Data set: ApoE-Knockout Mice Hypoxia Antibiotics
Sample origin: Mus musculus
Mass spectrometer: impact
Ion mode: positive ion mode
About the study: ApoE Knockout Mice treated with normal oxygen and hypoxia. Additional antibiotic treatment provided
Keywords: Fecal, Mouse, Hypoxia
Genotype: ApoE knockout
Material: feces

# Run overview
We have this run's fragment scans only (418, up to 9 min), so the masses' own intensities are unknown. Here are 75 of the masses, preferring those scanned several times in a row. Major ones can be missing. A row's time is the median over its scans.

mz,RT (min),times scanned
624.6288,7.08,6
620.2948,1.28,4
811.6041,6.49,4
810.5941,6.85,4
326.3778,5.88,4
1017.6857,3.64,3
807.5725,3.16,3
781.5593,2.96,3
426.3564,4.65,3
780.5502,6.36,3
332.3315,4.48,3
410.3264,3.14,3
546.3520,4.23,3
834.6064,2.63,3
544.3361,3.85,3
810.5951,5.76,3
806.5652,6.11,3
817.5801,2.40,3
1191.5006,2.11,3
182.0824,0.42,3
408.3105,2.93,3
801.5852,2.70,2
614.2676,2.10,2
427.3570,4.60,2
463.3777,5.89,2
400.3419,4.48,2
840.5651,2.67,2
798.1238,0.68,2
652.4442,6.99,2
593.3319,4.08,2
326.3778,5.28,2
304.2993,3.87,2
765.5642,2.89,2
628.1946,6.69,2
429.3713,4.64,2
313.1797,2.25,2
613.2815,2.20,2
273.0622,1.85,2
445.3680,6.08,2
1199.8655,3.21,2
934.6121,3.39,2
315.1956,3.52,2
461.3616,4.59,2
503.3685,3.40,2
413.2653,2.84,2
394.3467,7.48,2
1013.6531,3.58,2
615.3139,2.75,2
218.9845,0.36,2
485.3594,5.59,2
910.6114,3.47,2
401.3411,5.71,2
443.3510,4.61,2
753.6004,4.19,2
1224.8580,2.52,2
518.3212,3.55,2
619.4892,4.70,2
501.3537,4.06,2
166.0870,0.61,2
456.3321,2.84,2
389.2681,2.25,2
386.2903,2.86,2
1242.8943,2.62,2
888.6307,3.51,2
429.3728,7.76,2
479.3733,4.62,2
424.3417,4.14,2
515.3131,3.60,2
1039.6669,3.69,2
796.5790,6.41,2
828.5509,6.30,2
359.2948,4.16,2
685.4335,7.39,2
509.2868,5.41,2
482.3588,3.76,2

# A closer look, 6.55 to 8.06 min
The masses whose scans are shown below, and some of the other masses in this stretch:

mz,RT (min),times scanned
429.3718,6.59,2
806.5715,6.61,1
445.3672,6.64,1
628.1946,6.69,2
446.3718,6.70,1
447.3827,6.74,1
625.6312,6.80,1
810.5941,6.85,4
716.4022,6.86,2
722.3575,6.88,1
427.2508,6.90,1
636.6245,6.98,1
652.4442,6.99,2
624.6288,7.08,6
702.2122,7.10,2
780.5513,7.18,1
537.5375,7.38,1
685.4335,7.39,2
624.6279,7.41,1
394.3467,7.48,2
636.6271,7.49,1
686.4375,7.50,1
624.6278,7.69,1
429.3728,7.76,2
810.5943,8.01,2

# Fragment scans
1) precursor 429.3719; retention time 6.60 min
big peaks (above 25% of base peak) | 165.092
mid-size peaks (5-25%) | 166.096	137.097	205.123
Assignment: Likely formula C29H48O2 ([M+H]+, ion C29H49O2+). Confidence 0.85.
Peak assignments: 205.123 C13H17O2+; 165.092 C10H13O2+; 137.097 C9H13O+
Possible structures for C29H48O2 [M+H]+ (probability): Cc1c(C)c2c(c(C)c1O)CCC(C)(C=CCC(C)CCCC(C)CCCC(C)C)O2, p=0.19; Cc1c(C)c2c(c(C)c1O)CCC(C)(CCCC(C)CCCC(C)CCC1CC1C)O2, p=0.05; C=C(C)C(CCC(C)CCCC(C)C)CCC1(C)CCc2c(C)c(O)c(C)c(C)c2O1, p=0.04; CCCCCCCCCCCCCC=CCC1(C)CCc2c(C)c(O)c(C)c(C)c2O1, p=0.03; not listed, p=0.69

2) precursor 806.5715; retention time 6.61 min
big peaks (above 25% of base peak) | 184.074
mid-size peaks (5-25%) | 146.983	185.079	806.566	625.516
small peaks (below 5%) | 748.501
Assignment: Likely formula C46H80NO8P ([M+H]+, ion C46H81NO8P+). Confidence 0.88.
Peak assignments: 806.566 C46H81NO8P+ precursor; 184.074 C5H15NO4P+; 146.983 C4H4O4P+

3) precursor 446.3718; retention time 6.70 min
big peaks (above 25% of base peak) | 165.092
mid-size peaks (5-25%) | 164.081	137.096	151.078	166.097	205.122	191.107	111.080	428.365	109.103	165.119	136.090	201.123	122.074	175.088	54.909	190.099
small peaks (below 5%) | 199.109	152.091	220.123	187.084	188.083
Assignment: Ion formula probably C29H49O3+. What was isolated is the M+1 isotope of that ion. Confidence 0.71.

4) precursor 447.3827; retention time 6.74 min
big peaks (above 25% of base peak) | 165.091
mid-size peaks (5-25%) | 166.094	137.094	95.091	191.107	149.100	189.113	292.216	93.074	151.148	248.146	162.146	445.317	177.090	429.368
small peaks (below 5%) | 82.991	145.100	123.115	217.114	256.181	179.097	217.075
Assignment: Tentatively Cc1c(C)c2c(c(C)c1O)CCC(C)(CCCC(C)CC(O)CC(C)CCCC(C)C)O2 or a related isomer (C29H50O3, [M+H]+). Confidence 0.50.
Peak assignments: 191.107 C12H15O2+; 177.090 C11H13O2+; 165.091 C10H13O2+; 151.148 C11H19+
Possible structures for C29H50O3 [M+H]+ (probability): Cc1c(C)c2c(c(C)c1O)CCC(C)(CCCC(C)CC(O)CC(C)CCCC(C)C)O2, p=0.34; 13-hydroxy-alpha-tocopherol, Cc1c(C)c2c(c(C)c1O)CCC(C)(CCCC(C)CCCC(C)CCCC(C)CO)O2, p=0.09; Cc1c(C)c2c(c(C)c1O)CCC(C)(CCCCCCCCCCCCCCCCO)O2, p=0.08; Cc1c(C)c2c(c(C)c1O)CCC(C)(CCCC(C)CCCC(C)CCCC(C)(C)O)O2, p=0.06; Cc1c(C)c2c(c(C)c1O)CCC(C)(COCCC(C)CCCC(C)CCCC(C)C)O2, p=0.06; not listed, p=0.37

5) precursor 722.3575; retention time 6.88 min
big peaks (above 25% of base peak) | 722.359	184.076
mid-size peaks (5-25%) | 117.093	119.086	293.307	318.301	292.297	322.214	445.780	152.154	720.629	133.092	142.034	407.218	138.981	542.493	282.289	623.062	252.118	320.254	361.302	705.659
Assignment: By mass alone: 119.086 C9H11+, 117.093 C6H13O2+.

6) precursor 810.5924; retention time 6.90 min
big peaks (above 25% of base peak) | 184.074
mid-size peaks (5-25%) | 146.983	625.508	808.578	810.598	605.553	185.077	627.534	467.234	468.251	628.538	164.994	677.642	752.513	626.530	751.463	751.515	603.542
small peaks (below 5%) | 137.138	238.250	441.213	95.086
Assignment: Likely formula C46H84NO8P ([M+H]+, ion C46H85NO8P+). A better scan would help confirm this. Confidence 0.79.
Peak assignments: 810.598 C46H85NO8P+ precursor; 677.642 C44H85O4+; 627.534 C41H71O4+; 605.553 C39H73O4+; 468.251 C24H39NO6P+; 184.074 C5H15NO4P+; 164.994 C4H6O5P+; 95.086 C7H11+

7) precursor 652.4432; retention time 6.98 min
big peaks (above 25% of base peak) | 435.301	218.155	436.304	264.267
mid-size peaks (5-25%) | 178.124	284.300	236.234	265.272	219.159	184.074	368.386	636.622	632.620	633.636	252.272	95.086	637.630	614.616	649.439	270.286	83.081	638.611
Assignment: By mass alone: 95.086 C7H11+.

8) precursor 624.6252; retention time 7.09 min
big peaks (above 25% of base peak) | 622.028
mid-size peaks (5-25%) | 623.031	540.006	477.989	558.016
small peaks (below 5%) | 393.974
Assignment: Ion formula probably C40H82NO3+. Some main peaks are unassigned, so the spectrum may be mixed.

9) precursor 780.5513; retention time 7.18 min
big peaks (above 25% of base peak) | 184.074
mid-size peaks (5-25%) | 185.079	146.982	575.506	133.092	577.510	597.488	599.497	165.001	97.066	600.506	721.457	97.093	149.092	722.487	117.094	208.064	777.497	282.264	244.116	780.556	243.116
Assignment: Likely formula C44H78NO8P ([M+H]+, ion C44H79NO8P+). Confidence 0.87.
Peak assignments: 780.556 C44H79NO8P+ precursor; 575.506 C37H67O4+; 184.074 C5H15NO4P+; 97.066 C6H9O+

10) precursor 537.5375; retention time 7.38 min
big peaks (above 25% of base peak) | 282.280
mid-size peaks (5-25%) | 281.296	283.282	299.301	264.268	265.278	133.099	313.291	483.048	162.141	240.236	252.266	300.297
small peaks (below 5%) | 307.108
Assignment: Tentatively N-[2-(hexadecanoylamino)ethyl]hexadecanamide, CCCCCCCCCCCCCCCC(=O)NCCNC(=O)CCCCCCCCCCCCCCC or a related isomer (C34H68N2O2, [M+H]+). Confidence 0.65.
Peak assignments: 282.280 C18H36NO+; 281.296 C18H37N2+; 264.268 C18H34N+; 133.099 C5H13N2O2+

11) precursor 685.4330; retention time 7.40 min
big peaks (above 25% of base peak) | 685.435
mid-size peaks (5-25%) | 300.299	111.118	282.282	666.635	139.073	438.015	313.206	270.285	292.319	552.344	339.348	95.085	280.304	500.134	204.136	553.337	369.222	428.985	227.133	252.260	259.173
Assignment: Ion formula probably C42H63NaO4P+. This ion alone may not settle the call.

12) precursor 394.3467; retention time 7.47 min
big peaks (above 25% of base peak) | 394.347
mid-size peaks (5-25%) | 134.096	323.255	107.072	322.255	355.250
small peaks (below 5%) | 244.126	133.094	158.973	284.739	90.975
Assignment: Likely DODPA, CC(C)(C)CC(C)(C)c1ccc(Nc2ccc(C(C)(C)CC(C)(C)C)cc2)cc1 (C28H43N, [M+H]+).

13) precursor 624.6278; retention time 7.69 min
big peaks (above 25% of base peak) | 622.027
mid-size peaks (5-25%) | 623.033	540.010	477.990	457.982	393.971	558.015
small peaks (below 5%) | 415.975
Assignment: Ion formula probably C40H82NO3+. Some main peaks are unassigned, so the spectrum may be mixed.

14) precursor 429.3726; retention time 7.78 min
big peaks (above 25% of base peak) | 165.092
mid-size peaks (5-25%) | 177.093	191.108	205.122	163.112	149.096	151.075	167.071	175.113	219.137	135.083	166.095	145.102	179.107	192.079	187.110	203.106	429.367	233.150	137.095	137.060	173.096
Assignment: Ion formula probably C29H49O2+. Confidence 0.58.
Peak assignments: 219.137 C14H19O2+; 205.122 C13H17O2+; 203.106 C13H15O2+; 191.108 C12H15O2+; 179.107 C11H15O2+; 175.113 C12H15O+; 173.096 C12H13O+; 165.092 C10H13O2+; 163.112 C11H15O+; 151.075 C9H11O2+; 149.096 C10H13O+; 145.102 C11H13+; 137.095 C9H13O+; 137.060 C8H9O2+

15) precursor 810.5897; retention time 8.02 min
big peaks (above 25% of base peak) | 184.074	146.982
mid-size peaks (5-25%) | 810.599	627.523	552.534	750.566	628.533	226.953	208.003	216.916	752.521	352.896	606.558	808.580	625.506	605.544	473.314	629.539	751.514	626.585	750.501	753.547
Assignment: Composition C44H86NNaO8P+; not identified further. A better scan would help confirm this. Confidence 0.92.
Peak assignments: 810.599 C44H86NNaO8P+ precursor; 753.547 C41H79NaO8P+ (C3H7N lost); 752.521 C40H76NNaO8P+ (C4H10 lost); 552.534 C35H70NO3+; 146.982 C2H5NaO4P+

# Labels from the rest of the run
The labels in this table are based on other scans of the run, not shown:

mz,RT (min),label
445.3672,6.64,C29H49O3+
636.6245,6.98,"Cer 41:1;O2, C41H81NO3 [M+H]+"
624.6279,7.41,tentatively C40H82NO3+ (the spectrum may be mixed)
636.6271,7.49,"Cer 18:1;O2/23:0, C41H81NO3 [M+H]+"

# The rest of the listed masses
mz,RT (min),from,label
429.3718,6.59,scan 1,probably C29H48O2 [M+H]+
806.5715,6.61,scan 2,probably C46H80NO8P [M+H]+
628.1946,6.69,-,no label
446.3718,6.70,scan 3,perhaps an isotope peak of C29H49O3+
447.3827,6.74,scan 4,"tentatively Cc1c(C)c2c(c(C)c1O)CCC(C)(CCCC(C)CC(O)CC(C)CCCC(C)C)O2 or an isomer, C29H50O3 [M+H]+"
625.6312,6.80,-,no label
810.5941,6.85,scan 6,probably C46H84NO8P [M+H]+
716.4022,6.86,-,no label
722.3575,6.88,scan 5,no label
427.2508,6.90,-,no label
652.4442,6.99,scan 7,no label
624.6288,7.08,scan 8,tentatively C40H82NO3+ (the spectrum may be mixed)
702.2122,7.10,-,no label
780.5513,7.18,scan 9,probably C44H78NO8P [M+H]+
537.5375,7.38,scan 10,"tentatively N-[2-(hexadecanoylamino)ethyl]hexadecanamide or an isomer, C34H68N2O2 [M+H]+, usually a lab contaminant"
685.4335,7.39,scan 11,tentatively C42H63NaO4P+
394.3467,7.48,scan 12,"likely DODPA, C28H43N [M+H]+, usually a lab contaminant"
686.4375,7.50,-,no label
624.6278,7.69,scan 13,tentatively C40H82NO3+ (the spectrum may be mixed)
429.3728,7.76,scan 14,tentatively C29H49O2+
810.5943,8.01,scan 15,probably C44H86NNaO8P+